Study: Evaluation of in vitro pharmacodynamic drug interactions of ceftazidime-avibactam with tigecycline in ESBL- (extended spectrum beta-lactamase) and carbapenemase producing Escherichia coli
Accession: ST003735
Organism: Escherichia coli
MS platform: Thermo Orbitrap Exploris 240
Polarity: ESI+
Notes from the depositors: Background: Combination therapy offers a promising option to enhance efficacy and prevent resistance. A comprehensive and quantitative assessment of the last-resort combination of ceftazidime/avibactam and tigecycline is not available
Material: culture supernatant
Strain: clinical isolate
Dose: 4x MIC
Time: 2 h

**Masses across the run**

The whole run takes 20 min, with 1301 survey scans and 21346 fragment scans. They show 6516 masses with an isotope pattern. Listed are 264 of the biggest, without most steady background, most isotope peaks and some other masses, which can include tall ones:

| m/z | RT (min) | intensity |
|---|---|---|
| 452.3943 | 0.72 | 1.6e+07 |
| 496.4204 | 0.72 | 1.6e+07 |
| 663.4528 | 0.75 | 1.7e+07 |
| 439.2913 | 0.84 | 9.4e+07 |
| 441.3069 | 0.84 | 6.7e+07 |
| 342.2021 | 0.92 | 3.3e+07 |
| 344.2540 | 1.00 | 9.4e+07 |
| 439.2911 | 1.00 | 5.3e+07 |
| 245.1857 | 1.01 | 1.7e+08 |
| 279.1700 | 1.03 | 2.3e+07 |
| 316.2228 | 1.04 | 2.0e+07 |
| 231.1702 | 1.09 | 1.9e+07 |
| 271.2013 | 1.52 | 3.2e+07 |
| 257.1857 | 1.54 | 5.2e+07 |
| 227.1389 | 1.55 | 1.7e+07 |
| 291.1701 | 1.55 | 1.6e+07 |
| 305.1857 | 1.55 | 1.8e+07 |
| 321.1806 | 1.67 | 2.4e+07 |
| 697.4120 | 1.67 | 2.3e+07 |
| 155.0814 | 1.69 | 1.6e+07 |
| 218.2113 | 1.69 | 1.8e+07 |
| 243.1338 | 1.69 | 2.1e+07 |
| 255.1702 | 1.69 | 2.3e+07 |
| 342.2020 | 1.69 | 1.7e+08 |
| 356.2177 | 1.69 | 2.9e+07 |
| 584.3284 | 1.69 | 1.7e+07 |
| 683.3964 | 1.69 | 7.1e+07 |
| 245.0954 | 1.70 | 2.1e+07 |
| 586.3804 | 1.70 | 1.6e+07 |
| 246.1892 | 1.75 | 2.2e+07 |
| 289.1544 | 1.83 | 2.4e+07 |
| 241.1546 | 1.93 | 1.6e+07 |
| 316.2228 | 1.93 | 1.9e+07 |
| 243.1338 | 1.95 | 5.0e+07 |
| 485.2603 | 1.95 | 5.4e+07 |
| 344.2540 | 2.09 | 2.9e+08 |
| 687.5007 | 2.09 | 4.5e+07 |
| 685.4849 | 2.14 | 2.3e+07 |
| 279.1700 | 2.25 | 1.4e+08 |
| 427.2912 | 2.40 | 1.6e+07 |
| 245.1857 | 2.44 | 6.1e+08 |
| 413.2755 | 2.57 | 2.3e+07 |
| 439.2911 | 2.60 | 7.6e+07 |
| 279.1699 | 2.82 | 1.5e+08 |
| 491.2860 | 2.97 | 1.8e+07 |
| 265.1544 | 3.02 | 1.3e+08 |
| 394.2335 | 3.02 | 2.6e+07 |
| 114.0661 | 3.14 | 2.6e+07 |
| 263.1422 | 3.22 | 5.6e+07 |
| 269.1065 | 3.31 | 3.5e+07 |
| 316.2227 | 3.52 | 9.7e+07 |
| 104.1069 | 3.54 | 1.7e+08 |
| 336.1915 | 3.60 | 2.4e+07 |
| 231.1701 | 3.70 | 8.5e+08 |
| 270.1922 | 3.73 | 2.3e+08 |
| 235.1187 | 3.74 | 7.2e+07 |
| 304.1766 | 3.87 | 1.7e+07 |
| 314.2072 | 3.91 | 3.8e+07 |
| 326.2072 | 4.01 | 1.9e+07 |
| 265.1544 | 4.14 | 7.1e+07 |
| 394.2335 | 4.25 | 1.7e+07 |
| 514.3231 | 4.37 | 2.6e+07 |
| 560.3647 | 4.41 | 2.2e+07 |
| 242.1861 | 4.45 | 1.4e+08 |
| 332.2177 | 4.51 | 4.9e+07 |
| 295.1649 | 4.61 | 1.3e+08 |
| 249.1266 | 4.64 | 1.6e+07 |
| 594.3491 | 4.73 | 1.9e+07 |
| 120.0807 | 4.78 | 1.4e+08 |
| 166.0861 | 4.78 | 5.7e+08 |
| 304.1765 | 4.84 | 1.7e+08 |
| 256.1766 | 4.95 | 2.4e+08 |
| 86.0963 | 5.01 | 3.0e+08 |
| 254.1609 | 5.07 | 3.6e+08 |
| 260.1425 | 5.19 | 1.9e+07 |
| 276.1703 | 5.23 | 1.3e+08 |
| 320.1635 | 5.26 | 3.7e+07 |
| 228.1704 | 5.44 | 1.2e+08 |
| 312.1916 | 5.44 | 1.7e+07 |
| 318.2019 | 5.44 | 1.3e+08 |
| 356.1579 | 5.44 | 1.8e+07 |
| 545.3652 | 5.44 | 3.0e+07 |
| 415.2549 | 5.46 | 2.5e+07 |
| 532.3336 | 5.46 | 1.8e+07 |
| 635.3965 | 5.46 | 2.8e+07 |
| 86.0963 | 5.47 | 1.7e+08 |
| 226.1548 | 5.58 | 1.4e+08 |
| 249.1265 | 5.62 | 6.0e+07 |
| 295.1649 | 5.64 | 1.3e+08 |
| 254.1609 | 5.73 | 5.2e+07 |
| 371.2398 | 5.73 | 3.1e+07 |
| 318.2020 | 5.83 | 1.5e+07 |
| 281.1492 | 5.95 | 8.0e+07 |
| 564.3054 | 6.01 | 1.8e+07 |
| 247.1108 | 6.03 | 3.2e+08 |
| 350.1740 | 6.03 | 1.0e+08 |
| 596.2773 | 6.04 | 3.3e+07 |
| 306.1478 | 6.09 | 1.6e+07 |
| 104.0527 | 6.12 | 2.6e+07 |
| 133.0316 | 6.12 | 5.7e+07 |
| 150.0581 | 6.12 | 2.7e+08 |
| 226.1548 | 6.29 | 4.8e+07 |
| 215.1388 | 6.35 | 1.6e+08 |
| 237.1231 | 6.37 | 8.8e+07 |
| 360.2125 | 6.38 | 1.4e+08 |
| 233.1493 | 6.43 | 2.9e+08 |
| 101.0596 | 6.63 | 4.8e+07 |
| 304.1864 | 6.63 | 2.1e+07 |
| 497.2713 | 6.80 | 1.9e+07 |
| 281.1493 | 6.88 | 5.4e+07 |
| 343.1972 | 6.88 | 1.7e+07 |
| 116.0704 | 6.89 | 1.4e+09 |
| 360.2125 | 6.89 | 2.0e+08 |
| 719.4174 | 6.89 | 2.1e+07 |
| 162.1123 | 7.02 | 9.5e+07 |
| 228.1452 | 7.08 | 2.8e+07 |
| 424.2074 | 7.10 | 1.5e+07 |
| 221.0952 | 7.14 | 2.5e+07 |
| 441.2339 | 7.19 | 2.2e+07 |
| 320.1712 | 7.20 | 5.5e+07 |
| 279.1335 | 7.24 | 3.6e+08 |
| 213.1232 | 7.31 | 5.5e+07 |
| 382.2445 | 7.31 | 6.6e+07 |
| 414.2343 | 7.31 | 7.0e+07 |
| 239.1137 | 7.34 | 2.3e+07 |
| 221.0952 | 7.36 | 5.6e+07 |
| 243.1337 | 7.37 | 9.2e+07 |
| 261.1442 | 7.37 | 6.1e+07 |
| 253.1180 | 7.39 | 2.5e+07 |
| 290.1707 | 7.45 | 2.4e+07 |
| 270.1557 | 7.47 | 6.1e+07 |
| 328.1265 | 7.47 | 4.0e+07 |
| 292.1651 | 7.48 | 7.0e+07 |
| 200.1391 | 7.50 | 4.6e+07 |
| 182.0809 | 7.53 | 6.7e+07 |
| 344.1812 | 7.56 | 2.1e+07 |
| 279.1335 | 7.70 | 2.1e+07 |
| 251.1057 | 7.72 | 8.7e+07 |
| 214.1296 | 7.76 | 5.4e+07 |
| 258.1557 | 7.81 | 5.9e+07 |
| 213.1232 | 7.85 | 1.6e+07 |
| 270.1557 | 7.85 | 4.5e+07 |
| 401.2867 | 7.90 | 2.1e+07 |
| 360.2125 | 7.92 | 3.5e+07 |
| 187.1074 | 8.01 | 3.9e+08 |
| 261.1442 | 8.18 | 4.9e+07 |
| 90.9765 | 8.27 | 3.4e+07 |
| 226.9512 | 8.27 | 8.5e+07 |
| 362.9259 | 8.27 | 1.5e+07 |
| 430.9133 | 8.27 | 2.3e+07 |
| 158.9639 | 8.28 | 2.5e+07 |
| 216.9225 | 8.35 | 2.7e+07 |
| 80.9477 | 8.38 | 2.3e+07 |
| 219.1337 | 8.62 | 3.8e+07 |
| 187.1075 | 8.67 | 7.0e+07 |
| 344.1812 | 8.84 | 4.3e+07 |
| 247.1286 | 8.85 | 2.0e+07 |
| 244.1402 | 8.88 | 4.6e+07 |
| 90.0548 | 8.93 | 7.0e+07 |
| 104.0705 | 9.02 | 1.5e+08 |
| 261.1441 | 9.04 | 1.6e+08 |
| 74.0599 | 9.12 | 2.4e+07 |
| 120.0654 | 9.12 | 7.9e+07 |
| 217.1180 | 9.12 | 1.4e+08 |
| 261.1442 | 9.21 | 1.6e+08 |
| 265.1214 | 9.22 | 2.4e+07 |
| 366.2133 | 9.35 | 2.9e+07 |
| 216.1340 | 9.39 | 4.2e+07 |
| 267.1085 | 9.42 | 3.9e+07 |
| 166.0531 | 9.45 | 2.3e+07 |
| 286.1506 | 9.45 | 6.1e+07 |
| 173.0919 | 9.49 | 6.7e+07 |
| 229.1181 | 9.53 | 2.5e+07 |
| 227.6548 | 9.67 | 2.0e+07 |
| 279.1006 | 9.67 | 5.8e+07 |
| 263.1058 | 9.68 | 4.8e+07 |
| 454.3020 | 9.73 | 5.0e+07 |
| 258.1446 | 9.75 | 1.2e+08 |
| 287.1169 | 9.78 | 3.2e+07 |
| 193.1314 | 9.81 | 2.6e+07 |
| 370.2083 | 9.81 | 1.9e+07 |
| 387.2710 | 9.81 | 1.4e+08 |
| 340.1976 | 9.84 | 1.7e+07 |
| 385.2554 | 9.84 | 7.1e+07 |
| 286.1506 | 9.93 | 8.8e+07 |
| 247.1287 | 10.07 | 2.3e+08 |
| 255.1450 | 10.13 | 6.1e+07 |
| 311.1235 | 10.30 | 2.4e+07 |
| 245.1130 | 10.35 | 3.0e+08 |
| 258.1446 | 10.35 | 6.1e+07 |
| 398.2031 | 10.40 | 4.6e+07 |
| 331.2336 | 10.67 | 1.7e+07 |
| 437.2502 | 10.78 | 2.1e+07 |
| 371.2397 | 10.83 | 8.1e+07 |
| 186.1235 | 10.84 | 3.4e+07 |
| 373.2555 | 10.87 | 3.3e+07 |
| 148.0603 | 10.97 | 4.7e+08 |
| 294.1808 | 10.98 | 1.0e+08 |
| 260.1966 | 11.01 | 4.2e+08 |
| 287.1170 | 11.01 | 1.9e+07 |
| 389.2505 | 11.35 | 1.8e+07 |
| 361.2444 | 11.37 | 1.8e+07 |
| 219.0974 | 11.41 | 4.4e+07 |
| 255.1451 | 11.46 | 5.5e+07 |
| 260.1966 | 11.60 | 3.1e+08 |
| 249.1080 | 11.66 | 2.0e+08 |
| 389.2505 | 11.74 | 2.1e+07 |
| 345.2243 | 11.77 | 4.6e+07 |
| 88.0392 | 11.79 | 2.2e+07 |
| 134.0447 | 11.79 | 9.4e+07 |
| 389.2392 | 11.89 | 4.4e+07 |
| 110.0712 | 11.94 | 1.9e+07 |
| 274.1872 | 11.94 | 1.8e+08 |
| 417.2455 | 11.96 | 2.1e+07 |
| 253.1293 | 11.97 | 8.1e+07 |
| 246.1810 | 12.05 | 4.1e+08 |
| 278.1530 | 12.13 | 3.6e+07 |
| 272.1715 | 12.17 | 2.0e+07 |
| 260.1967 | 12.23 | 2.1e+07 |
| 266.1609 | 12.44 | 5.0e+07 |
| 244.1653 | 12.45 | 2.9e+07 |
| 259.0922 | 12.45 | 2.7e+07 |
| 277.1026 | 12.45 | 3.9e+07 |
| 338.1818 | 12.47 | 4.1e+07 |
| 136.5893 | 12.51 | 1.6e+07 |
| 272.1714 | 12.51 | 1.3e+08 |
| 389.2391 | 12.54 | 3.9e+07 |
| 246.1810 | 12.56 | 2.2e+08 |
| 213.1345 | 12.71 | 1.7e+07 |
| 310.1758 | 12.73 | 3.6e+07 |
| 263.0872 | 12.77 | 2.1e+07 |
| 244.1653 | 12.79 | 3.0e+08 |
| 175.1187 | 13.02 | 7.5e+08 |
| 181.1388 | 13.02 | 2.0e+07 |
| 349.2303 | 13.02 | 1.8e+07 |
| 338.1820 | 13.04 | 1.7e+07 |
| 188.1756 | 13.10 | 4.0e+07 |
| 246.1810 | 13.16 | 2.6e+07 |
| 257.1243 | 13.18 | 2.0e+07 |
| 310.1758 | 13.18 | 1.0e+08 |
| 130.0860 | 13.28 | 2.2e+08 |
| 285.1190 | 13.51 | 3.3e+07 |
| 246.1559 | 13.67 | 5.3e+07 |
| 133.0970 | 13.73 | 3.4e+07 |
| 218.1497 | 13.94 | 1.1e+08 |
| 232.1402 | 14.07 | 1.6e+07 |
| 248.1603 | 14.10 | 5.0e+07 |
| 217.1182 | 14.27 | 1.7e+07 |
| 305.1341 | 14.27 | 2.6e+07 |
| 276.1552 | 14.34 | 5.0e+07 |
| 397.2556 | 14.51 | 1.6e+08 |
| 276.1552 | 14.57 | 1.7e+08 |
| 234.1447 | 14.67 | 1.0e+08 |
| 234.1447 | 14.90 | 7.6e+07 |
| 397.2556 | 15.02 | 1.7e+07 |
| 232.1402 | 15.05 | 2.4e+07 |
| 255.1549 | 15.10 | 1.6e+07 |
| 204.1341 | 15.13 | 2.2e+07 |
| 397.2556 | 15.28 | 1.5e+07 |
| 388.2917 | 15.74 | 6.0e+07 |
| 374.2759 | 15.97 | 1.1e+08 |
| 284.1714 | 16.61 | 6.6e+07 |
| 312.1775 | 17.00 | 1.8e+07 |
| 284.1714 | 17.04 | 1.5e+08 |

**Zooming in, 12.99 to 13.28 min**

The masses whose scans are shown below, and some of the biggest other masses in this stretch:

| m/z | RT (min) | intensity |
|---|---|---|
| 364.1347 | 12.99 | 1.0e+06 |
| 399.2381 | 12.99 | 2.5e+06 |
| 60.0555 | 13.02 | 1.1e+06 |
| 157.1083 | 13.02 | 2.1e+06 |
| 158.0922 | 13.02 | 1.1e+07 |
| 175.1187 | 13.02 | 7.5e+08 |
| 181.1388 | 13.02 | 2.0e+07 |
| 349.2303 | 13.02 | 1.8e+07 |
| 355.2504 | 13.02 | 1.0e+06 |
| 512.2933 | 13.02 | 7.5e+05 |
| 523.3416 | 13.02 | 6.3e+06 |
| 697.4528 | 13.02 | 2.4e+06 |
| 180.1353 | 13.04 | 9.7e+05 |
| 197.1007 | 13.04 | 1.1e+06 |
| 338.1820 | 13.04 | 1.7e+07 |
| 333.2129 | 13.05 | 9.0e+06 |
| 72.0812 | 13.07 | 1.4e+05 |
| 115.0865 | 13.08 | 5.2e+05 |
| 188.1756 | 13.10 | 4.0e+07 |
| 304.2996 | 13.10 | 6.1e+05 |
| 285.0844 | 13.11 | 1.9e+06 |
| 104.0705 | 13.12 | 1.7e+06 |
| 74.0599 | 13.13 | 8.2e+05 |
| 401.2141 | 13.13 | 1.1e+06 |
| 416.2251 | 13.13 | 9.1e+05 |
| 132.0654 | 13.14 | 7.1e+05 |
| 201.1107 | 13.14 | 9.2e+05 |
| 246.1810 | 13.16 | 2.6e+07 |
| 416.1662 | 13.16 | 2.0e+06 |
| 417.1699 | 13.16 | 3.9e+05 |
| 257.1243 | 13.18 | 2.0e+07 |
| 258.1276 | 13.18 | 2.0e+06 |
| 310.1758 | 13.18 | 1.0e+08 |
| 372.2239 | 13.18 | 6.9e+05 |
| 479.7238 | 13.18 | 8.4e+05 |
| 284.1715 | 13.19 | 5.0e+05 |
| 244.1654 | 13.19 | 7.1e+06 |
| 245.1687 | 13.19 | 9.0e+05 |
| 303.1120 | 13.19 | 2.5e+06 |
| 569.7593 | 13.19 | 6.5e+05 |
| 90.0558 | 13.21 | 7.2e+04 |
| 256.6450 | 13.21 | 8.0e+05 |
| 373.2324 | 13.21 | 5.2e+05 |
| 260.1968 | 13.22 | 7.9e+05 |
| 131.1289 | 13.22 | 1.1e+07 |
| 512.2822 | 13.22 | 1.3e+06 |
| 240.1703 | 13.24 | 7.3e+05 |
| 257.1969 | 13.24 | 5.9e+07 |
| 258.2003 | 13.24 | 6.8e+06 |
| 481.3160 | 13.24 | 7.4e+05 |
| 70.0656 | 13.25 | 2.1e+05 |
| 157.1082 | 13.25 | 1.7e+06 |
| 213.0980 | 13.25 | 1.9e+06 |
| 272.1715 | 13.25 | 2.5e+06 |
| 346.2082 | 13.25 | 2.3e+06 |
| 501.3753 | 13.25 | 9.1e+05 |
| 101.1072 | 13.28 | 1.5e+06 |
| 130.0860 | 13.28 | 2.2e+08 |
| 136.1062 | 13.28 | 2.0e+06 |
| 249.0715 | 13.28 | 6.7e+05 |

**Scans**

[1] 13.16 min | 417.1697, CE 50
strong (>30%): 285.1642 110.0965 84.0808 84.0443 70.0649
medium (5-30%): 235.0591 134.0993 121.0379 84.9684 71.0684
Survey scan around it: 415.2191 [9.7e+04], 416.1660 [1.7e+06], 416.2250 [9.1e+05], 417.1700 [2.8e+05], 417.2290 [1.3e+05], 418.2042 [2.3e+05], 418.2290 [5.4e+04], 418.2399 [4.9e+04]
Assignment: By mass alone: 110.0965 C7H12N+, 84.0808 C5H10N+, 84.0443 C4H6NO+, 70.0649 C4H8N+. Formula: undetermined. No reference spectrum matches.

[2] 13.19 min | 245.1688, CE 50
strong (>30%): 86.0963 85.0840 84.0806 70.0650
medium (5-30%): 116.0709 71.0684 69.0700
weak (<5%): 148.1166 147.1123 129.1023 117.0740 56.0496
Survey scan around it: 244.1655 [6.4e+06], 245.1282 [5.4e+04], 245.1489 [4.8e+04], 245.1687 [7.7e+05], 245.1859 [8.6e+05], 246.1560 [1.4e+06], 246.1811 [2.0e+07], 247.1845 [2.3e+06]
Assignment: C11H22N3O3+; most likely C11H21N3O3 as [M+H]+. No structure assigned. (p = 0.84) Likely class: Carboxylic acids and derivatives. What was isolated is the M+1 isotope of that ion. The spectrum may be mixed.

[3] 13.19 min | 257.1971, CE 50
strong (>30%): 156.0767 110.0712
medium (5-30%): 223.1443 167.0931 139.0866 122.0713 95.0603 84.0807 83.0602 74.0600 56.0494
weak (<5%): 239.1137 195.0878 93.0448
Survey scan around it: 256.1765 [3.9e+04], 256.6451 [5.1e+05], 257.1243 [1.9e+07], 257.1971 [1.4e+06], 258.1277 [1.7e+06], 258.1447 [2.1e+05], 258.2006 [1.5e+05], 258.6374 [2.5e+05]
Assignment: Best ion formula, uncertain: C12H25N4O2+. (p = 0.61) The spectrum may be mixed.
Annotated peaks:
  m/z 56.0494 C3H6N+
  m/z 74.0600 C3H8NO+
  m/z 83.0602 C4H7N2+
  m/z 84.0807 C5H10N+
  m/z 95.0603 C5H7N2+
  m/z 110.0712 C5H8N3+
  m/z 122.0713 C6H8N3+
  m/z 139.0866 C7H11N2O+
  m/z 156.0767 C6H10N3O2+

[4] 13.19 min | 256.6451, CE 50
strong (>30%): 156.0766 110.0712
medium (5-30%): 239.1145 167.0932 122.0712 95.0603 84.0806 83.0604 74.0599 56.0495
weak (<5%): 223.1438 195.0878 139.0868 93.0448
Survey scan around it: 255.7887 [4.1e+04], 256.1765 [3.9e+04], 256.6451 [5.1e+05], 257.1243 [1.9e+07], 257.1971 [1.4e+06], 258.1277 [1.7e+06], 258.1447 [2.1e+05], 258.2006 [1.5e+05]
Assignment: By mass alone: 56.0495 C3H6N+. Formula: undetermined. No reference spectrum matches. The spectrum may be mixed.

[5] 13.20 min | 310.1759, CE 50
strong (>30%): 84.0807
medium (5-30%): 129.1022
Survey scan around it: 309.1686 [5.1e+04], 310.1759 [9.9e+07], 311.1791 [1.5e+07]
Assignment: Tentatively H-Lys-Tyr-OH, NCCCCC(N)C(=O)NC(Cc1ccc(O)cc1)C(=O)O or a related isomer (C15H23N3O4, [M+H]+). (p = 0.53).
Ranked candidates for C15H23N3O4 [M+H]+:
  H-Lys-Tyr-OH, NCCCCC(N)C(=O)NC(Cc1ccc(O)cc1)C(=O)O 0.47
  tyrosyllysine, NCCCCC(NC(=O)C(N)Cc1ccc(O)cc1)C(=O)O 0.07
  none of these 0.46
Annotated peaks:
  m/z 84.0807 C5H10N+
  m/z 129.1022 C6H13N2O+

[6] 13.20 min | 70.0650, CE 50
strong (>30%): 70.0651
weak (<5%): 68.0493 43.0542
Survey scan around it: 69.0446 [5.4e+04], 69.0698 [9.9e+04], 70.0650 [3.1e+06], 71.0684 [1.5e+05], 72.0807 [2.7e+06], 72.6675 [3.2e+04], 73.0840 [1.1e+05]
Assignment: Composition C4H8N+; not identified further. Possibly formed in the source. (p = 0.99).
Annotated peaks:
  m/z 43.0542 C3H7+
  m/z 70.0651 C4H8N+ (precursor)

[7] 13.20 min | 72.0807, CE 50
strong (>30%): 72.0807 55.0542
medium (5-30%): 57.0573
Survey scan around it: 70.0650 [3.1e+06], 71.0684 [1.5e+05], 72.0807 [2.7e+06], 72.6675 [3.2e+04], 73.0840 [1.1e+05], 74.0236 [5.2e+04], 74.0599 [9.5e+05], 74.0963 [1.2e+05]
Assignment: Composition C4H10N+; not identified further. Possibly formed in the source. (p = 1.00).
Annotated peaks:
  m/z 55.0542 C4H7+
  m/z 72.0807 C4H10N+ (precursor)

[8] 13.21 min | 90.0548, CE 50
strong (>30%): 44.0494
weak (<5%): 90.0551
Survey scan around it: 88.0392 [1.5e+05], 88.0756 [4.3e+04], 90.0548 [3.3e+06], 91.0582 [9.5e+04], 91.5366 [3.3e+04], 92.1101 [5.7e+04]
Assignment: [M+H]+ of C3H7NO2; best candidate, uncertain: Alanine, CC(N)C(=O)O. (p = 0.51). Likely class: Carboxylic acids and derivatives.
Ranked candidates for C3H7NO2 [M+H]+:
  Alanine, CC(N)C(=O)O 0.51
  Sarcosine, CNCC(=O)O 0.13
  none of these 0.36
Annotated peaks:
  m/z 44.0494 C2H6N+
  m/z 90.0551 C3H8NO2+ (precursor)

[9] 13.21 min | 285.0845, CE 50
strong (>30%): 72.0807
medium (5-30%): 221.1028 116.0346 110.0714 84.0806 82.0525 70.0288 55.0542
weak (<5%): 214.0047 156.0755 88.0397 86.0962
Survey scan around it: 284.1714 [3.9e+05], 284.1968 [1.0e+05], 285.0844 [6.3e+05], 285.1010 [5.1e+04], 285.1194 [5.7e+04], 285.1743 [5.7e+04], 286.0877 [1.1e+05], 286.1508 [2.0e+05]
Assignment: C8H18N2O7P+; most likely C8H17N2O7P as [M+H]+. No structure assigned. (p = 0.96). Likely class: Carboxylic acids and derivatives.
Ranked candidates for C8H17N2O7P [M+H]+:
  CC(C)C(N)C(=O)NC(COP(=O)(O)O)C(=O)O (in silico) 0.22
  none of these 0.78
Annotated peaks:
  m/z 55.0542 C4H7+
  m/z 70.0288 C3H4NO+
  m/z 72.0807 C4H10N+
  m/z 84.0806 C5H10N+
  m/z 86.0962 C5H12N+
  m/z 88.0397 C3H6NO2+
  m/z 116.0346 C4H6NO3+

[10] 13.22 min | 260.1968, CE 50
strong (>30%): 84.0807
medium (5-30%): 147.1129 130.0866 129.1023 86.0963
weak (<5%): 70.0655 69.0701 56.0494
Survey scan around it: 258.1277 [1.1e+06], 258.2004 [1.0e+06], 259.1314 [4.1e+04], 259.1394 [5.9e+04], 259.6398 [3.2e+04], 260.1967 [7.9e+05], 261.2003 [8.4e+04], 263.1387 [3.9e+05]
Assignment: C12H26N3O3+; most likely C12H25N3O3 as [M+H]+. No structure assigned. (p = 0.98). Likely class: Carboxylic acids and derivatives.
Annotated peaks:
  m/z 69.0701 C5H9+
  m/z 84.0807 C5H10N+
  m/z 86.0963 C5H12N+
  m/z 129.1023 C6H13N2O+
  m/z 130.0866 C6H12NO2+
  m/z 147.1129 C6H15N2O2+

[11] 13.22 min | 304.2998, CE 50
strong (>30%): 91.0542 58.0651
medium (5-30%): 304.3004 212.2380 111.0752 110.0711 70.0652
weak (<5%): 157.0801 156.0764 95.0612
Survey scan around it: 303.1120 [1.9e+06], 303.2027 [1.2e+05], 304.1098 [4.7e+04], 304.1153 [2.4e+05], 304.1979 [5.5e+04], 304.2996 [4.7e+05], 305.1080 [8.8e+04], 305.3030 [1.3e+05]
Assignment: Benzododecinium, CCCCCCCCCCCC[N+](C)(C)Cc1ccccc1 or a close isomer (C21H38N, [M]+). (p = 0.95). Likely class: Benzene and substituted derivatives.
Annotated peaks:
  m/z 58.0651 C3H8N+
  m/z 70.0652 C4H8N+
  m/z 91.0542 C7H7+
  m/z 212.2380 C14H30N+
  m/z 304.3004 C21H38N+ (precursor)

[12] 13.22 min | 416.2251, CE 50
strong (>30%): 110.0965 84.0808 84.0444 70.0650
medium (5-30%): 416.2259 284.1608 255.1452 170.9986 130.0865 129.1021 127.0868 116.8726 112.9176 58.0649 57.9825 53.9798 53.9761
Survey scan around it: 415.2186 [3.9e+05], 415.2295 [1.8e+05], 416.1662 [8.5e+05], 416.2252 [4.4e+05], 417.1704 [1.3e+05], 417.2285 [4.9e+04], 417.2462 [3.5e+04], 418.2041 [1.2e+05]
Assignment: C16H30N7O6+; most likely C16H29N7O6 as [M+H]+. No structure assigned. (p = 0.83) Likely class: Polypeptides. This scan alone may not settle the call. The spectrum may be mixed.
Annotated peaks:
  m/z 58.0649 C3H8N+
  m/z 70.0650 C4H8N+
  m/z 84.0444 C4H6NO+
  m/z 84.0808 C5H10N+
  m/z 110.0965 C7H12N+
  m/z 127.0868 C6H11N2O+
  m/z 129.1021 C6H13N2O+
  m/z 130.0865 C6H12NO2+
  m/z 255.1452 C11H19N4O3+
  m/z 416.2259 C16H30N7O6+ (precursor)

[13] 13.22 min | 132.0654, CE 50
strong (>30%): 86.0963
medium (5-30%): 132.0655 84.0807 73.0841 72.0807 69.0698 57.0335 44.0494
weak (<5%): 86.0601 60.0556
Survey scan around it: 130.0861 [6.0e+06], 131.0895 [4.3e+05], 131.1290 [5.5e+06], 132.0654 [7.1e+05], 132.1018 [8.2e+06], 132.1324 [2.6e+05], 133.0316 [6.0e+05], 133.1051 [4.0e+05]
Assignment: Composition C5H10NO3+; not identified further. Some main peaks are unassigned, so the spectrum may be mixed. The spectrum may be mixed.

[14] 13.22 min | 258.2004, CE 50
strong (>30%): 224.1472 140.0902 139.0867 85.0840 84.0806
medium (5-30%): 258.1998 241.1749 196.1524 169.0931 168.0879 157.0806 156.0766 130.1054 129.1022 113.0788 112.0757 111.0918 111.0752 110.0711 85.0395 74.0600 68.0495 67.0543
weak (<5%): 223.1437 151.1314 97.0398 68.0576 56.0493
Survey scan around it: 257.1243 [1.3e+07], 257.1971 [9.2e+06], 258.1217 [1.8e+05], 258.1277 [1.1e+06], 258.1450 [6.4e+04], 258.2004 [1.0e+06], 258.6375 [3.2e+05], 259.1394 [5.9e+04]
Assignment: Best ion formula, uncertain: C12H25N4O2+. What was isolated is the M+1 isotope of that ion. The spectrum may be mixed.

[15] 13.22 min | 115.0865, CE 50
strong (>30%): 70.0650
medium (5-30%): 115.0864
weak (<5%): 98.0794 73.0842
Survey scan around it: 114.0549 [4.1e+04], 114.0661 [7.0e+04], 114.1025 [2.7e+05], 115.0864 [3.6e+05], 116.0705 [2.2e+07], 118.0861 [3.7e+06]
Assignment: Composition C5H11N2O+; not identified further. (p = 1.00). Likely class: Carboxylic acids and derivatives. Possibly formed in the source.
Annotated peaks:
  m/z 70.0650 C4H8N+
  m/z 115.0864 C5H11N2O+ (precursor)

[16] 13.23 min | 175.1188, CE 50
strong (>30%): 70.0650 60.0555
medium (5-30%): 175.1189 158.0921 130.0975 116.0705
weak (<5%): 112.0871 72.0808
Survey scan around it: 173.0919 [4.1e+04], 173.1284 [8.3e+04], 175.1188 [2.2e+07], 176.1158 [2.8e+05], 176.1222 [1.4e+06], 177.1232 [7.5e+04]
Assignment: Putatively Arginine (C6H14N4O2, [M+H]+): N=C(N)NCCCC(N)C(=O)O.
Annotated peaks:
  m/z 70.0650 C4H8N+
  m/z 72.0808 C4H10N+
  m/z 112.0871 C5H10N3+
  m/z 116.0705 C5H10NO2+
  m/z 130.0975 C5H12N3O+
  m/z 158.0921 C6H12N3O2+
  m/z 175.1189 C6H15N4O2+ (precursor)

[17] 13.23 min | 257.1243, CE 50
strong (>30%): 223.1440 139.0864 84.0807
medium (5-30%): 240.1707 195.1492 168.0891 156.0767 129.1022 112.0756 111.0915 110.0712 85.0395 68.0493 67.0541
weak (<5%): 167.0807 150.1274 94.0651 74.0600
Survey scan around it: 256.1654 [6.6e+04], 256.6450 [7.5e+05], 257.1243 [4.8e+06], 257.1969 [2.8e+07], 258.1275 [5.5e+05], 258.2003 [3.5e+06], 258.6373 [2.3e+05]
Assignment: C10H17N4O4+; most likely C10H16N4O4 as [M+H]+. No structure assigned. (p = 0.93) Likely class: Carboxylic acids and derivatives. This scan alone may not settle the call. The spectrum may be mixed.
Ranked candidates for C10H16N4O4 [M+H]+:
  Thr-His, CC(O)C(N)C(=O)NC(Cc1cnc[nH]1)C(=O)O 0.21
  none of these 0.79
Annotated peaks:
  m/z 67.0541 C5H7+
  m/z 68.0493 C4H6N+
  m/z 84.0807 C5H10N+
  m/z 85.0395 C3H5N2O+
  m/z 110.0712 C5H8N3+
  m/z 111.0915 C6H11N2+
  m/z 112.0756 C6H10NO+
  m/z 129.1022 C6H13N2O+
  m/z 139.0864 C7H11N2O+
  m/z 156.0767 C6H10N3O2+
  m/z 167.0807 C8H11N2O2+

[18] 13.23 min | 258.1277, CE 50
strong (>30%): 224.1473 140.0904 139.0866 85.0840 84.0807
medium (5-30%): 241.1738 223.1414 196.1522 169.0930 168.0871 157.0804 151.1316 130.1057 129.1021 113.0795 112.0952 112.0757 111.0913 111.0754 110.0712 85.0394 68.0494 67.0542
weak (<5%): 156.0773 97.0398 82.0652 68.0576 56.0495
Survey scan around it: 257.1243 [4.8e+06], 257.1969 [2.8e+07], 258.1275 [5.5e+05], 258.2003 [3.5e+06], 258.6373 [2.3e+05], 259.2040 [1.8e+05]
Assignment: Composition C10H17N4O4+; not identified further. What was isolated is the M+1 isotope of that ion. The spectrum may be mixed.

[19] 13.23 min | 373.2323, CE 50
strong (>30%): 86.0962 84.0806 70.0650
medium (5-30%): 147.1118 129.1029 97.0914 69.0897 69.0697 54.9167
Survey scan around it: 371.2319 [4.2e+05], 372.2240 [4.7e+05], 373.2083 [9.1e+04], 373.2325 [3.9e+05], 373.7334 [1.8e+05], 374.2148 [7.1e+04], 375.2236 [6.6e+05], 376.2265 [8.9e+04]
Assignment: By mass alone: 86.0962 C5H12N+, 84.0806 C5H10N+, 70.0650 C4H8N+, 69.0697 C5H9+. Tentative formulas, best first: C18H33N2O6+ 0.09. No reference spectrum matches.

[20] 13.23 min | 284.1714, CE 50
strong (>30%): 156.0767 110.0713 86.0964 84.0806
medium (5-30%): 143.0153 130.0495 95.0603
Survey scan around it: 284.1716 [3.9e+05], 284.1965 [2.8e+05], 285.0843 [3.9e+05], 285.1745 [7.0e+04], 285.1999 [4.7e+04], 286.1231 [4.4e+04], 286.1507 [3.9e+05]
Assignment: Tentatively lysylhistidine, NCCCCC(N)C(=O)NC(Cc1cnc[nH]1)C(=O)O or a related isomer (C12H21N5O3, [M+H]+). (p = 0.68). Likely class: Carboxylic acids and derivatives.
Annotated peaks:
  m/z 84.0806 C5H10N+
  m/z 86.0964 C5H12N+
  m/z 95.0603 C5H7N2+
  m/z 110.0713 C5H8N3+
  m/z 130.0495 C5H8NO3+
  m/z 156.0767 C6H10N3O2+

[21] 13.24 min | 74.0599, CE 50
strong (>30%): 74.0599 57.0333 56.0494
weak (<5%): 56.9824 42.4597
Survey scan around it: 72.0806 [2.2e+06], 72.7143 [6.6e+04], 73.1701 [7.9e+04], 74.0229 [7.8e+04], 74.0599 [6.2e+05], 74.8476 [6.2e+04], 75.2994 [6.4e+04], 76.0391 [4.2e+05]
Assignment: C3H8NO+; most likely C3H7NO as [M+H]+. No structure assigned. (p = 0.74).
Ranked candidates for C3H7NO [M+H]+:
  2-aminoprop-2-en-1-ol, C=C(N)CO 0.28
  Propanamide, CCC(N)=O 0.14
  N-Methylacetamide, CNC(C)=O 0.09
  none of these 0.49
Annotated peaks:
  m/z 56.0494 C3H6N+
  m/z 57.0333 C3H5O+
  m/z 74.0599 C3H8NO+ (precursor)

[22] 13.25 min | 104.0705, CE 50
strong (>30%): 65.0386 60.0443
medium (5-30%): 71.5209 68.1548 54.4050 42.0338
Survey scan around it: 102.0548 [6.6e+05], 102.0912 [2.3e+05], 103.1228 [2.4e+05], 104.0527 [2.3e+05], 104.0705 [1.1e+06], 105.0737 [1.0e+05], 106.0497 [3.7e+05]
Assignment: C4H10NO2+; most likely C4H9NO2 as [M+H]+. No structure assigned. (p = 0.77).
Annotated peaks:
  m/z 42.0338 C2H4N+
  m/z 60.0443 C2H6NO+

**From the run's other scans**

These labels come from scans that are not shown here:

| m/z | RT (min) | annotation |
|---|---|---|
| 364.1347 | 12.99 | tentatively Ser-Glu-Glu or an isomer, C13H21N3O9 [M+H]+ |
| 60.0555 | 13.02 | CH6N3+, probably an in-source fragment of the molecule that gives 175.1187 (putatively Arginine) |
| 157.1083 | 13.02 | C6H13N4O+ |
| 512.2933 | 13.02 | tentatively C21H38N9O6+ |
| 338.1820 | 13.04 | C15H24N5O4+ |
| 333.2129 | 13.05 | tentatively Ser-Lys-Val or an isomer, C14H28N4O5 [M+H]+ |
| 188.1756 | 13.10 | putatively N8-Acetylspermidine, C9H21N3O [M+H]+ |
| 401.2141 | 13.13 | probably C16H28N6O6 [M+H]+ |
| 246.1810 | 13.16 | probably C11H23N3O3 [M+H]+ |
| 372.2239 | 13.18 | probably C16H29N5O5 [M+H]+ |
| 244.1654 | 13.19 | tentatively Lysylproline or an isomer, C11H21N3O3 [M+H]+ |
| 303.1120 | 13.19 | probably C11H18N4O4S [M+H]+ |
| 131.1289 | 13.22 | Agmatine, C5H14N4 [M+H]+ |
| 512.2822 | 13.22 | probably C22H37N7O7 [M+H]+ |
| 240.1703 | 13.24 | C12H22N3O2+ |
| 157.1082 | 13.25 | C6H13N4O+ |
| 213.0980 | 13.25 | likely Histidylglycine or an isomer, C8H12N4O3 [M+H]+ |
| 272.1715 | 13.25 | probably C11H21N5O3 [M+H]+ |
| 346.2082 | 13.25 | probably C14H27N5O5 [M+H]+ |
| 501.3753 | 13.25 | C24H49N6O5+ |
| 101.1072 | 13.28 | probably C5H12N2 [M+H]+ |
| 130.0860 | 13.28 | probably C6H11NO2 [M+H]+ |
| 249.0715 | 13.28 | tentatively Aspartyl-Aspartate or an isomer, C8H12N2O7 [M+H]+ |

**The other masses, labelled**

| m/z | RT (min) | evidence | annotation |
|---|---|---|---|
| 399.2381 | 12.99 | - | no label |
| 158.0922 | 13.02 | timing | probably [M+H-NH3]+ of the molecule that gives 175.1187 (putatively Arginine) |
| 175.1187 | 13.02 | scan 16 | putatively Arginine, C6H14N4O2 [M+H]+ |
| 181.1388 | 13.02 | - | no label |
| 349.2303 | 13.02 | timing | probably [2M+H]+ of the molecule that gives 175.1187 (putatively Arginine) |
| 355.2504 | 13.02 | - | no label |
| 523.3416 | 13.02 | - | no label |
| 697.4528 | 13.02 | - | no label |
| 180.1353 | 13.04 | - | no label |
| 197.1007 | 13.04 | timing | probably [M+Na]+ of the molecule that gives 175.1187 (putatively Arginine) |
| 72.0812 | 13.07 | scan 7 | C4H10N+ |
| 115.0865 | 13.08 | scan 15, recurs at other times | C5H11N2O+ (perhaps background, or a peak's tail) |
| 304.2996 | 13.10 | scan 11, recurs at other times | Benzododecinium or an isomer, C21H38N [M]+, usually a lab contaminant (perhaps background, or a peak's tail) |
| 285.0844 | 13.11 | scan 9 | probably C8H17N2O7P [M+H]+ |
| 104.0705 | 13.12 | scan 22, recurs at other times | probably C4H9NO2 [M+H]+ (perhaps background, or a peak's tail) |
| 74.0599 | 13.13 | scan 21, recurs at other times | probably C3H7NO [M+H]+ (perhaps background, or a peak's tail) |
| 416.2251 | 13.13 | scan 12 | probably C16H29N7O6 [M+H]+ (the spectrum may be mixed) |
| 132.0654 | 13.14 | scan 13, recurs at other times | probably C5H10NO3+ (the spectrum may be mixed) (perhaps background, or a peak's tail) |
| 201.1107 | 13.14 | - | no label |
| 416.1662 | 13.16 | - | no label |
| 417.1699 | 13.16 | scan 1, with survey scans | probably an isotope peak of 416.1662 |
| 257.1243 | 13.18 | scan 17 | probably C10H16N4O4 [M+H]+ (the spectrum may be mixed) |
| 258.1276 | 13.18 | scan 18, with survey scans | probably an isotope peak of 257.1243 |
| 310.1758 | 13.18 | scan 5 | tentatively H-Lys-Tyr-OH or an isomer, C15H23N3O4 [M+H]+ |
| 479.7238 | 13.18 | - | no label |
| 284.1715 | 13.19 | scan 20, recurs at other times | tentatively lysylhistidine or an isomer, C12H21N5O3 [M+H]+ (perhaps background, or a peak's tail) |
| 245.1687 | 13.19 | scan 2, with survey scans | probably an isotope peak of 244.1654 |
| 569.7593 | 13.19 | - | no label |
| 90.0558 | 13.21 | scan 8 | tentatively Alanine, C3H7NO2 [M+H]+ |
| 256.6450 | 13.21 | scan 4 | no label |
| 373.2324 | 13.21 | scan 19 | no label |
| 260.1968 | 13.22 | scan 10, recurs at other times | probably C12H25N3O3 [M+H]+ (perhaps background, or a peak's tail) |
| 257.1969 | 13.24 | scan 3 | tentatively C12H25N4O2+ (the spectrum may be mixed) |
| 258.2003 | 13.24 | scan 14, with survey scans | probably an isotope peak of 257.1969 |
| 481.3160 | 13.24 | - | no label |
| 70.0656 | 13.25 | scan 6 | C4H8N+ |
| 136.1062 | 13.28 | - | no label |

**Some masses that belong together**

- At 13.02 min, 5 masses probably come from one molecule, putatively Arginine (C6H14N4O2): 175.1187 [M+H]+, 197.1007 [M+Na]+, 349.2303 [2M+H]+, 158.0922 [M+H-NH3]+ and 60.0555 fragment.